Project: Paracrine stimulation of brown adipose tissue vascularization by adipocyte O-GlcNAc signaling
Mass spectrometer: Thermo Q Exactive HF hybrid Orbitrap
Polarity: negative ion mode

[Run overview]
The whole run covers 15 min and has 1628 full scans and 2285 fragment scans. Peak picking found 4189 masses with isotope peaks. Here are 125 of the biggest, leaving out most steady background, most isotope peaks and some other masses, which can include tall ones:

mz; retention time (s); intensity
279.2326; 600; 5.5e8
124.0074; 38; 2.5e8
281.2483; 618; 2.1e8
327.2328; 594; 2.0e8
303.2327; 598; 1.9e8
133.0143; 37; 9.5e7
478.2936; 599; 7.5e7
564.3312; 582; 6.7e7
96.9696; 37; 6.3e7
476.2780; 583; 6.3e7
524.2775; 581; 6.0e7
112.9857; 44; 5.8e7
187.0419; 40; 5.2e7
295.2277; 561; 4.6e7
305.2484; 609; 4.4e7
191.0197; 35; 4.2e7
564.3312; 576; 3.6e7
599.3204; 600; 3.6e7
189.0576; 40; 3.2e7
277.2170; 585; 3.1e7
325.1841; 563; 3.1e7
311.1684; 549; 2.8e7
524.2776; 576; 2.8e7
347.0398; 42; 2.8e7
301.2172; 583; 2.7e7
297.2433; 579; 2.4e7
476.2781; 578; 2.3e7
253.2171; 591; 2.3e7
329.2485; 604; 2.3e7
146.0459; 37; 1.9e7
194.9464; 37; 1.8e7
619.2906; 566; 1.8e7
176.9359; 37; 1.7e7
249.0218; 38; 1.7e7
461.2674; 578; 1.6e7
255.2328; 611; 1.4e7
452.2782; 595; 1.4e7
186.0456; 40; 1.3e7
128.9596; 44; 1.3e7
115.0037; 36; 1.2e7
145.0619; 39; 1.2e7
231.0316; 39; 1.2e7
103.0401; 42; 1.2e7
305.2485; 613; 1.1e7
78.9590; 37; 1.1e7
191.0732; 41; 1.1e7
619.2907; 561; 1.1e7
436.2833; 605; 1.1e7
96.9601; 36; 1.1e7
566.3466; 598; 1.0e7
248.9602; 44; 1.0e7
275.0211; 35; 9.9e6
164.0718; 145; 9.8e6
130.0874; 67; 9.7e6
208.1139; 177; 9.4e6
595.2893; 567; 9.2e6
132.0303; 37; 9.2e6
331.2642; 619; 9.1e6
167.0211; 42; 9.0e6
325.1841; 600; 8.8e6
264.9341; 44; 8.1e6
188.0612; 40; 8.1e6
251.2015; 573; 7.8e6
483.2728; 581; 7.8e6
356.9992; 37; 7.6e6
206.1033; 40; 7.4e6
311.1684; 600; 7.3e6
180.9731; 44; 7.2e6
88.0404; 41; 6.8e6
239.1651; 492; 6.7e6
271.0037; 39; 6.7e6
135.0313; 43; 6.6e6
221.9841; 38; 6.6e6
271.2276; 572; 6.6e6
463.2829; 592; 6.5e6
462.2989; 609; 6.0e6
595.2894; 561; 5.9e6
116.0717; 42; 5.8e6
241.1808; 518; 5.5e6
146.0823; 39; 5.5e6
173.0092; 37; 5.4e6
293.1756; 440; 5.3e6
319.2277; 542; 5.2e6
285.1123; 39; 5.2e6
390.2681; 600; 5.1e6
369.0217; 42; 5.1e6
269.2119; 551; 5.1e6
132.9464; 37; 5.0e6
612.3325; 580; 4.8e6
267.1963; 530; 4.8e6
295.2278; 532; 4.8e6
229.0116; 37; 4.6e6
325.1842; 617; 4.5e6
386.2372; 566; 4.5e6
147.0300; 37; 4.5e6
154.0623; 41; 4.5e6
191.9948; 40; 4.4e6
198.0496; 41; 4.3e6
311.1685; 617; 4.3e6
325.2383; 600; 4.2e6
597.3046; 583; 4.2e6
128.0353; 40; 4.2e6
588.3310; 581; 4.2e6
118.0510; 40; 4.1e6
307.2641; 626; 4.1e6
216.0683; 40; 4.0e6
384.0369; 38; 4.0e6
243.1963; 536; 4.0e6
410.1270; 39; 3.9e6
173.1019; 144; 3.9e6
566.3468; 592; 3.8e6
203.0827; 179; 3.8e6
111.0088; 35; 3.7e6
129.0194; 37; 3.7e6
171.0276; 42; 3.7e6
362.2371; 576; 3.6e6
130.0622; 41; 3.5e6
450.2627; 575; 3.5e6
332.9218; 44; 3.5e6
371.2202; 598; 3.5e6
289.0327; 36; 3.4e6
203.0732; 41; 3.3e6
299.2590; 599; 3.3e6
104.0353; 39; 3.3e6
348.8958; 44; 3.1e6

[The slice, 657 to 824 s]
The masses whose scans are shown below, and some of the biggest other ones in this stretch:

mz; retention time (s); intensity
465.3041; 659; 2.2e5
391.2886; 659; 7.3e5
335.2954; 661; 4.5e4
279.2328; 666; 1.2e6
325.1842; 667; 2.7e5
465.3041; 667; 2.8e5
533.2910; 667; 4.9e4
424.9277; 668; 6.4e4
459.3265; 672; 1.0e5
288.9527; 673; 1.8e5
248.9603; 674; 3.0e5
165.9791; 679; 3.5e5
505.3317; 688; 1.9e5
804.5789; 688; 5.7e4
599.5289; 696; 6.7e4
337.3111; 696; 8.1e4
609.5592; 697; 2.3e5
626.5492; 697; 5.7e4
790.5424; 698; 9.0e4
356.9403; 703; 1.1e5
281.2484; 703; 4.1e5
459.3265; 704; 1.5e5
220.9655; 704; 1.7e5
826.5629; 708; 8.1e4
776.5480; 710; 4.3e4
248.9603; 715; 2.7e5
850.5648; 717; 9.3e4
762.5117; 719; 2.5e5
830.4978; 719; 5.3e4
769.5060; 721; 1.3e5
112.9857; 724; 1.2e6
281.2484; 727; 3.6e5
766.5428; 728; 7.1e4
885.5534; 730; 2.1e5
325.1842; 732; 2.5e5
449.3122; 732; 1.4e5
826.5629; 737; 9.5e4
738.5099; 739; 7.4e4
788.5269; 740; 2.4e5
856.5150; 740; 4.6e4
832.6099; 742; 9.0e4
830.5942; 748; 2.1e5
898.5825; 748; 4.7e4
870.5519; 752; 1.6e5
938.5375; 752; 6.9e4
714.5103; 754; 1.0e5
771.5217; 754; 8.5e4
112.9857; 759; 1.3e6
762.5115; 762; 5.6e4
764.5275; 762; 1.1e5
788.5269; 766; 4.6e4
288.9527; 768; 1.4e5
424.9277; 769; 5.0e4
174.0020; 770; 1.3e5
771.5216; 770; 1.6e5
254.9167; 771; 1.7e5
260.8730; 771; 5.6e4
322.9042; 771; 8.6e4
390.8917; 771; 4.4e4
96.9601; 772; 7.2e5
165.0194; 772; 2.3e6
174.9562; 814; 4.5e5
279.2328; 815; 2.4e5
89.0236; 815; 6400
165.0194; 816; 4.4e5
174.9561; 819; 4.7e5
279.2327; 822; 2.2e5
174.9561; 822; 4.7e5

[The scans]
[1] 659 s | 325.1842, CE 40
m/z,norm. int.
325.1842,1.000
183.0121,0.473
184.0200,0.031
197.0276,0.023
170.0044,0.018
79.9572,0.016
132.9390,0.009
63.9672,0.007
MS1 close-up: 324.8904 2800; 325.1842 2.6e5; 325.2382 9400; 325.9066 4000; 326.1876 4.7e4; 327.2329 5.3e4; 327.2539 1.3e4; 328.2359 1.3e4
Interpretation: Tentatively 4-dodecan-6-ylbenzenesulfonic acid, CCCCCCC(CCCCC)c1ccc(S(=O)(=O)O)cc1 or a related isomer (C18H30O3S, [M-H]-).
Peak formulas, by exact mass: 183.0121 = C8H7O3S- (loss of C10H22); 197.0276 = C9H9O3S- (loss of C9H20); 325.1842 = precursor

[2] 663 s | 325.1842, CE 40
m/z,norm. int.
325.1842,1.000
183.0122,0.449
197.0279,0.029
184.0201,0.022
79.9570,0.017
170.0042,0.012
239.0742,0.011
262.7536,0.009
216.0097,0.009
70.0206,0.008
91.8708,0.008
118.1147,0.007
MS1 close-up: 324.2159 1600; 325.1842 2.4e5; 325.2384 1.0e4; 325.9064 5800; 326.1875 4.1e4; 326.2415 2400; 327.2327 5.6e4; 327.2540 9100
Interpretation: Tentatively 4-dodecan-6-ylbenzenesulfonic acid, CCCCCCC(CCCCC)c1ccc(S(=O)(=O)O)cc1 or a related isomer (C18H30O3S, [M-H]-).
Peak formulas, by exact mass: 183.0122 = C8H7O3S- (loss of C10H22); 197.0279 = C9H9O3S- (loss of C9H20); 325.1842 = precursor

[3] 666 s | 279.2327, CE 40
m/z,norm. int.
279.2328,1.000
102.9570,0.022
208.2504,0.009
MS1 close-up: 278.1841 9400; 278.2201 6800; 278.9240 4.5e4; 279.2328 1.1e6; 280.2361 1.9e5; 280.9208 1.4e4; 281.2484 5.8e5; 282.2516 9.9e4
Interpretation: Tentative composition C18H31O2-. This scan alone may not settle the call.

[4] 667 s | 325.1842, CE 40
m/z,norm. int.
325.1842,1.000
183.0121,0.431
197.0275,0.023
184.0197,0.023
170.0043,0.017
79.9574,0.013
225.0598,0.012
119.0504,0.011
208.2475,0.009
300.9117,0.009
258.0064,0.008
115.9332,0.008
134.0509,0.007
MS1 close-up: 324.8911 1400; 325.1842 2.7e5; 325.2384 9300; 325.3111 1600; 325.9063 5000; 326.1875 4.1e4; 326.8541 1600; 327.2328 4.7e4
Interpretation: Tentatively 4-dodecan-6-ylbenzenesulfonic acid, CCCCCCC(CCCCC)c1ccc(S(=O)(=O)O)cc1 or a related isomer (C18H30O3S, [M-H]-). Class: Benzene and substituted derivatives.
Peak formulas, by exact mass: 183.0121 = C8H7O3S- (loss of C10H22); 197.0275 = C9H9O3S- (loss of C9H20); 325.1842 = precursor

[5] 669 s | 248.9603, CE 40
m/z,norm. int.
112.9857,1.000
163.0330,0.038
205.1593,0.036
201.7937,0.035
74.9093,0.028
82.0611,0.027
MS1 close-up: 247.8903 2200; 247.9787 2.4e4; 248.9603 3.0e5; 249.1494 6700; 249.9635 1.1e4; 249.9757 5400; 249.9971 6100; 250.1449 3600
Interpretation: Reads as inorganic or metal-containing ion.

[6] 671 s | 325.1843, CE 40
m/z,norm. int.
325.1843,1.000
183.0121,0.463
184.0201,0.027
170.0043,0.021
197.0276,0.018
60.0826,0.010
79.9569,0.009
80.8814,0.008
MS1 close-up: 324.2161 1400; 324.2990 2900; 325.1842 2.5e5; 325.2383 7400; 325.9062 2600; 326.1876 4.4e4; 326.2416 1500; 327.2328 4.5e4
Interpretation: Tentatively 4-dodecan-6-ylbenzenesulfonic acid, CCCCCCC(CCCCC)c1ccc(S(=O)(=O)O)cc1 or a related isomer (C18H30O3S, [M-H]-).
Peak formulas, by exact mass: 183.0121 = C8H7O3S- (loss of C10H22); 325.1843 = precursor

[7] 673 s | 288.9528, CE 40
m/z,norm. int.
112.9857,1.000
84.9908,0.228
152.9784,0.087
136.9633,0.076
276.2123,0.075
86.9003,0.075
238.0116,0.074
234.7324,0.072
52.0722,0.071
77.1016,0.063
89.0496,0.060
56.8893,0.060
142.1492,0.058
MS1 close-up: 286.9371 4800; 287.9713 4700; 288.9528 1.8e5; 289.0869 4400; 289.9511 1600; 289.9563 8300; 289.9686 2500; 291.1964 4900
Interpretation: Probably not a sample metabolite as such: salt cluster ion, C4H5O9Na4-.

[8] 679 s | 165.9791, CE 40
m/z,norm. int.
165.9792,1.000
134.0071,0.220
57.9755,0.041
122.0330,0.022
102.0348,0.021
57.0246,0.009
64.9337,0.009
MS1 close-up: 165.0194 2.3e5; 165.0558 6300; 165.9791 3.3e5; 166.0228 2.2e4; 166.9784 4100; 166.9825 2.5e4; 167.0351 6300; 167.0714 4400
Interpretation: C7H5NS2, seen as [M-H]-; assigned to 2-Mercaptobenzothiazole, Sc1nc2ccccc2s1. Class: Benzothiazoles.
Candidates for C7H5NS2 [M-H]-, with the chance of each: 93% 2-Mercaptobenzothiazole, Sc1nc2ccccc2s1; 7% something else
Peak formulas, by exact mass: 57.9755 = CNS- (loss of C6H4S); 102.0348 = C7H4N- (loss of S2); 134.0071 = C7H4NS- (loss of S); 165.9792 = precursor

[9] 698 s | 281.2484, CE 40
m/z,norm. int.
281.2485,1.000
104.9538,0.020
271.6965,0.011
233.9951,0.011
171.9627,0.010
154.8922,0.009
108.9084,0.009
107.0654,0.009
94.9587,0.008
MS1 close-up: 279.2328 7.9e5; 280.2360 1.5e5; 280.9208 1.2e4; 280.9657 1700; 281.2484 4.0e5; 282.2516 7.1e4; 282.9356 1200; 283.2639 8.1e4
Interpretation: Tentative composition C18H33O2-.

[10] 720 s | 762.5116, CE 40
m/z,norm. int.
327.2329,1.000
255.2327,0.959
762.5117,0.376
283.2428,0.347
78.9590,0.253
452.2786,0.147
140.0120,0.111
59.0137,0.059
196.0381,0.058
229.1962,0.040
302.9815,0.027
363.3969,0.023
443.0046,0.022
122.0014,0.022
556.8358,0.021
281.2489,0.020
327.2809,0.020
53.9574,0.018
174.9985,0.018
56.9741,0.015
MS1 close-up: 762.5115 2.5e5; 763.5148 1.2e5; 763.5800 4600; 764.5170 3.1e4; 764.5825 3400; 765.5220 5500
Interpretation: Lipid PE 38:6 (C43H74NO8P, [M-H]-); chains and positions are not fixed.
Peak formulas, by exact mass: 59.0137 = C2H3O2-; 78.9590 = O3P-; 140.0120 = C2H7NO4P-; 196.0381 = C5H11NO5P-; 255.2327 = C16H31O2-; 283.2428 = C21H31-; 327.2329 = C22H31O2-; 452.2786 = C21H43NO7P-; 762.5117 = precursor

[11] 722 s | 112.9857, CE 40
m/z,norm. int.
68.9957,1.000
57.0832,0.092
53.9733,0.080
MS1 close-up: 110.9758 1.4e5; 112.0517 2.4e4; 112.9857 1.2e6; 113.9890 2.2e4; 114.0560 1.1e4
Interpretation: [M-H]- of C2HF3O2; best candidate, uncertain: Trifluoroacetic acid, O=C(O)C(F)(F)F.
Candidates for C2HF3O2 [M-H]-, with the chance of each: 60% Trifluoroacetic acid, O=C(O)C(F)(F)F; 11% 2,2-difluoro-2-hydroxyacetyl fluoride, O=C(F)C(O)(F)F; 4% 3,3,4-trifluorodioxetane, FC1OOC1(F)F; 25% something else
Peak formulas, by exact mass: 68.9957 = CF3- (loss of CO2)

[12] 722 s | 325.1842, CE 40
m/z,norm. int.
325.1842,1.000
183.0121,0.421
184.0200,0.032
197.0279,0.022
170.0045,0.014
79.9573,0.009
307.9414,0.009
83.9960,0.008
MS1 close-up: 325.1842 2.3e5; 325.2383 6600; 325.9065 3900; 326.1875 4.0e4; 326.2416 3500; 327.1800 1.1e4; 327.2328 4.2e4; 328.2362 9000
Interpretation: Tentatively 4-dodecan-6-ylbenzenesulfonic acid, CCCCCCC(CCCCC)c1ccc(S(=O)(=O)O)cc1 or a related isomer (C18H30O3S, [M-H]-).
Peak formulas, by exact mass: 183.0121 = C8H7O3S- (loss of C10H22); 197.0279 = C9H9O3S- (loss of C9H20); 325.1842 = precursor

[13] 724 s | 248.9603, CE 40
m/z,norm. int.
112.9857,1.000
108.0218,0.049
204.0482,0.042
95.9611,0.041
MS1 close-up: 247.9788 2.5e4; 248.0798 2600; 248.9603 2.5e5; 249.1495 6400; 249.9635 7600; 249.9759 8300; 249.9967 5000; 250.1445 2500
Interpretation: Reads as inorganic or metal-containing ion.

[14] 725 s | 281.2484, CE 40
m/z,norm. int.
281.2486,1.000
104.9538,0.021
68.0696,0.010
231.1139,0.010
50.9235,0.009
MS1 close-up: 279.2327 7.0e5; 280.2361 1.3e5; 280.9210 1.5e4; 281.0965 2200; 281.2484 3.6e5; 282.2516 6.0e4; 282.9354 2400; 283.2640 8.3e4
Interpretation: The ion is C18H33O2-.

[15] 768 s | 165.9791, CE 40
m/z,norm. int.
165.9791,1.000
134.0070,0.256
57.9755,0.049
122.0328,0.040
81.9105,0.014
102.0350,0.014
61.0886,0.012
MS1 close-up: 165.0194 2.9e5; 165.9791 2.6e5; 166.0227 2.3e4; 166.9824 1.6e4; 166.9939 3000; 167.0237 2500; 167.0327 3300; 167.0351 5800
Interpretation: C7H5NS2, seen as [M-H]-; assigned to 2-Mercaptobenzothiazole, Sc1nc2ccccc2s1. Class: Benzothiazoles.
Candidates for C7H5NS2 [M-H]-, with the chance of each: 93% 2-Mercaptobenzothiazole, Sc1nc2ccccc2s1; 7% something else
Peak formulas, by exact mass: 57.9755 = CNS- (loss of C6H4S); 102.0350 = C7H4N- (loss of S2); 134.0070 = C7H4NS- (loss of S); 165.9791 = precursor

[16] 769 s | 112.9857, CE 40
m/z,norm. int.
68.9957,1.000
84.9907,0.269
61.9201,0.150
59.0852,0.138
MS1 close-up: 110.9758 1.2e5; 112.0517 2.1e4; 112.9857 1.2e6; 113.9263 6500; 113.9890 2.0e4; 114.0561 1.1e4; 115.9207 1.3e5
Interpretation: Ion C2F3O2-, likely [M-H]- of C2HF3O2; structure open.
Candidates for C2HF3O2 [M-H]-, with the chance of each: 41% Trifluoroacetic acid, O=C(O)C(F)(F)F; 25% 2,2-difluoro-2-hydroxyacetyl fluoride, O=C(F)C(O)(F)F; 34% something else
Peak formulas, by exact mass: 68.9957 = CF3- (loss of CO2); 84.9907 = CF3O- (loss of CO)

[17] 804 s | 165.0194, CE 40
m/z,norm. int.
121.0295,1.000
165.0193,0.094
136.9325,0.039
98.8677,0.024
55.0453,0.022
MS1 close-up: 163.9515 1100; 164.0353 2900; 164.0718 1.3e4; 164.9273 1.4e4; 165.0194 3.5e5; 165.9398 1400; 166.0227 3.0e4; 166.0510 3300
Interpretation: Ion C8H5O4-, likely [M-H]- of C8H6O4; structure open.
Candidates for C8H6O4 [M-H]-, with the chance of each: 34% Terephthalic acid, O=C(O)c1ccc(C(=O)O)cc1; 66% something else
Peak formulas, by exact mass: 121.0295 = C7H5O2- (loss of CO2); 165.0193 = precursor

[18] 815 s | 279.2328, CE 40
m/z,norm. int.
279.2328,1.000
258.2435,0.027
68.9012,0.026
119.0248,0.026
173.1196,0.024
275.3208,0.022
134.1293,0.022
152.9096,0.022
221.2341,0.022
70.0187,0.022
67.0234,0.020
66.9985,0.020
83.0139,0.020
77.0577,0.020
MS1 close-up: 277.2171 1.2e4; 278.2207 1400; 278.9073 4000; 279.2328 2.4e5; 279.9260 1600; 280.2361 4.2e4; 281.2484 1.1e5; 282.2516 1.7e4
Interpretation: Tentative composition C18H31O2-.

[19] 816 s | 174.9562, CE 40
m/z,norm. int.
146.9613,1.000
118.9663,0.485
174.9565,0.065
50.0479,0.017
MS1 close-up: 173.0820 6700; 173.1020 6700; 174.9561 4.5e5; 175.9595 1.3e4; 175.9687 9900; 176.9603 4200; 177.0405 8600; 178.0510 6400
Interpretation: Reads as inorganic or metal-containing ion. This scan alone may not settle the call.

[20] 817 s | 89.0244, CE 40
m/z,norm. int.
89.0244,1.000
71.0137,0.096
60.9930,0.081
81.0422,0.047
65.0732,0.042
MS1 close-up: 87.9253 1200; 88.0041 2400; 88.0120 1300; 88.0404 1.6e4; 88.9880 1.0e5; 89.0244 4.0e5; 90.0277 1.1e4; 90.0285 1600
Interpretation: Tentatively Dihydroxyacetone, O=C(CO)CO or a related isomer (C3H6O3, [M-H]-).
Candidates for C3H6O3 [M-H]-, with the chance of each: 48% Dihydroxyacetone, O=C(CO)CO; 9% 3-methyloxirane-2,2-diol, CC1OC1(O)O; 4% Lactic acid, CC(O)C(=O)O; 39% something else
Peak formulas, by exact mass: 60.9930 = CHO3- (loss of C2H4); 71.0137 = C3H3O2- (loss of H2O); 89.0244 = precursor

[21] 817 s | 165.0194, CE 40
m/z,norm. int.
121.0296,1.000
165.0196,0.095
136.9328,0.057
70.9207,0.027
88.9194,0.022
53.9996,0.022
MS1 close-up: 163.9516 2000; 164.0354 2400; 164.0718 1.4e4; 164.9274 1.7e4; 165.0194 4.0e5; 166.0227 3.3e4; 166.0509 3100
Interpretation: Ion C8H5O4-, likely [M-H]- of C8H6O4; structure open.
Candidates for C8H6O4 [M-H]-, with the chance of each: 34% Terephthalic acid, O=C(O)c1ccc(C(=O)O)cc1; 66% something else
Peak formulas, by exact mass: 121.0296 = C7H5O2- (loss of CO2); 165.0196 = precursor

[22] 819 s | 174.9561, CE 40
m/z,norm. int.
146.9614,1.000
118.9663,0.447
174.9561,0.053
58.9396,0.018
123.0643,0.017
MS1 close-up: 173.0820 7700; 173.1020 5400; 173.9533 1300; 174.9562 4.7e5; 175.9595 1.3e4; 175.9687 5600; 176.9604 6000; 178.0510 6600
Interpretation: Reads as inorganic or metal-containing ion. This scan alone may not settle the call.

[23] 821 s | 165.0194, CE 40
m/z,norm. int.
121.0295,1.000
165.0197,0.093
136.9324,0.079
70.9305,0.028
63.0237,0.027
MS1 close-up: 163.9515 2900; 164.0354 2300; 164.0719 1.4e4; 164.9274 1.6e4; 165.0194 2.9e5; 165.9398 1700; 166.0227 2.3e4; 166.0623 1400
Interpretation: Ion C8H5O4-, likely [M-H]- of C8H6O4; structure open.
Candidates for C8H6O4 [M-H]-, with the chance of each: 34% Terephthalic acid, O=C(O)c1ccc(C(=O)O)cc1; 66% something else
Peak formulas, by exact mass: 121.0295 = C7H5O2- (loss of CO2); 165.0197 = precursor

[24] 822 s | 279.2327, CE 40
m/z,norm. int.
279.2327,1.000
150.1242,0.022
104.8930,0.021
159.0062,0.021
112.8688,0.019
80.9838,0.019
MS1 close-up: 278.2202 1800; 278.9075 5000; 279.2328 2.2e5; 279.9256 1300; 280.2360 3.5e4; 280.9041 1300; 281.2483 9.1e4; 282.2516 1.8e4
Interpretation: Tentative composition C18H31O2-.

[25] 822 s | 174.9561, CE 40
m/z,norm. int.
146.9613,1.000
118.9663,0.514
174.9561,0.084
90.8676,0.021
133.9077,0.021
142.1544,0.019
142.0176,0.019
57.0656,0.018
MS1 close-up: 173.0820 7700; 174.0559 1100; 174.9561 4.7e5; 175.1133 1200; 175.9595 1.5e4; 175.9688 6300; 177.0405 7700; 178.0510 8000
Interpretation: Reads as inorganic or metal-containing ion.

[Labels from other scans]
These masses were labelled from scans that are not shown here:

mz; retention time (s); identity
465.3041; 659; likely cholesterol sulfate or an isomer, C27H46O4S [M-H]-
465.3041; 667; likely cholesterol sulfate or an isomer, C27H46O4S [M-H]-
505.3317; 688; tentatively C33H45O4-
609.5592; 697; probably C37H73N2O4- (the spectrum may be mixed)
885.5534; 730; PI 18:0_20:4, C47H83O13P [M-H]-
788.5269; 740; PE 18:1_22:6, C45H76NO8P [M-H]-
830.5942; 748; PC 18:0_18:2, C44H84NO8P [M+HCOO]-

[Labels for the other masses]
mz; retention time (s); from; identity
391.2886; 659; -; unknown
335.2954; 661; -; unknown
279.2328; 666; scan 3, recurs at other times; tentatively C18H31O2- (perhaps background, or a peak's tail)
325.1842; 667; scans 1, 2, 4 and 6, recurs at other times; tentatively 4-dodecan-6-ylbenzenesulfonic acid or an isomer, C18H30O3S [M-H]-, usually a lab contaminant (perhaps background, or a peak's tail)
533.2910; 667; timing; probably [M-H+HCOONa]- of the molecule that gives 465.3041 (likely cholesterol sulfate or an isomer)
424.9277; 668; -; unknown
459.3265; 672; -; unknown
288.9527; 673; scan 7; probably a salt cluster ion
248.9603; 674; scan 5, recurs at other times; probably an inorganic or metal-containing ion (perhaps background, or a peak's tail)
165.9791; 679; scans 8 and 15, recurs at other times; 2-Mercaptobenzothiazole, C7H5NS2 [M-H]-, usually a lab contaminant (perhaps background, or a peak's tail)
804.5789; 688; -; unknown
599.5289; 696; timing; probably [M+Cl]- of the molecule that gives 609.5592 (C36H72N2O2)
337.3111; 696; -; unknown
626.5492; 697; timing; probably [M+NO3]- of the molecule that gives 609.5592 (C36H72N2O2)
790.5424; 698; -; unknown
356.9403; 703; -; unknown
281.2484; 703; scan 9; tentatively C18H33O2-
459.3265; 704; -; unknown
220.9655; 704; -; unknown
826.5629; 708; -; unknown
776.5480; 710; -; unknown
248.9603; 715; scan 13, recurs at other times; probably an inorganic or metal-containing ion (perhaps background, or a peak's tail)
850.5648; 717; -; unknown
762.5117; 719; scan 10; PE 38:6, C43H74NO8P [M-H]-
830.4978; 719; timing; probably [M-H+HCOONa]- of the molecule that gives 762.5117 (PE 38:6)
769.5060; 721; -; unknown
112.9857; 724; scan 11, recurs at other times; tentatively Trifluoroacetic acid, C2HF3O2 [M-H]-, usually a lab contaminant (perhaps background, or a peak's tail)
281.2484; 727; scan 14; probably C18H33O2-
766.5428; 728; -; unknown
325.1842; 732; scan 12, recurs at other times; tentatively 4-dodecan-6-ylbenzenesulfonic acid or an isomer, C18H30O3S [M-H]-, usually a lab contaminant (perhaps background, or a peak's tail)
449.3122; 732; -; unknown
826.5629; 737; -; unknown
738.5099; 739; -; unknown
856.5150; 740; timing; probably [M-H+HCOONa]- of the molecule that gives 788.5269 (PE 18:1_22:6)
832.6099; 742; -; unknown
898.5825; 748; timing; probably [M+HCOO+HCOONa]- of the molecule that gives 830.5942 (PC 18:0_18:2)
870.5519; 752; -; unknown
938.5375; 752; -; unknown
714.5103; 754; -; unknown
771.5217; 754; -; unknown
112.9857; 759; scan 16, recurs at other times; probably C2HF3O2 [M-H]- (perhaps background, or a peak's tail)
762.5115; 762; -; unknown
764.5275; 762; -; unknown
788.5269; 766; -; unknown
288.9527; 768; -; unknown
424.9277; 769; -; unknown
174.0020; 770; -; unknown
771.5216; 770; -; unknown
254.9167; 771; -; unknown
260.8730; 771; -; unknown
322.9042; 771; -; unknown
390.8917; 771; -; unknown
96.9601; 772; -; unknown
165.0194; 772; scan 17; probably C8H6O4 [M-H]-
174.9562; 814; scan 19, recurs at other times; probably an inorganic or metal-containing ion (perhaps background, or a peak's tail)
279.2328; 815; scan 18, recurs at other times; tentatively C18H31O2- (perhaps background, or a peak's tail)
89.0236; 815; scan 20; tentatively Dihydroxyacetone or an isomer, C3H6O3 [M-H]-
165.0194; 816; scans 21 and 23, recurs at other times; probably C8H6O4 [M-H]- (perhaps background, or a peak's tail)
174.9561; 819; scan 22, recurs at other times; probably an inorganic or metal-containing ion (perhaps background, or a peak's tail)
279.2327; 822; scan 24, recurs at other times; tentatively C18H31O2- (perhaps background, or a peak's tail)
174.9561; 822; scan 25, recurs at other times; probably an inorganic or metal-containing ion (perhaps background, or a peak's tail)

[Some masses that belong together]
- At 667 s, 2 masses probably come from one molecule, likely cholesterol sulfate or an isomer (C27H46O4S): 465.3041 [M-H]- and 533.2910 [M-H+HCOONa]-.
- At 697 s, 3 masses probably come from one molecule, C36H72N2O2: 609.5592 [M+HCOO]-, 599.5289 [M+Cl]- and 626.5492 [M+NO3]-.
- At 719 s, 2 masses probably come from one molecule, PE 38:6 (C43H74NO8P): 762.5117 [M-H]- and 830.4978 [M-H+HCOONa]-.
- At 740 s, 2 masses probably come from one molecule, PE 18:1_22:6 (C45H76NO8P): 788.5269 [M-H]- and 856.5150 [M-H+HCOONa]-.
- At 748 s, 2 masses probably come from one molecule, PC 18:0_18:2 (C44H84NO8P): 830.5942 [M+HCOO]- and 898.5825 [M+HCOO+HCOONa]-.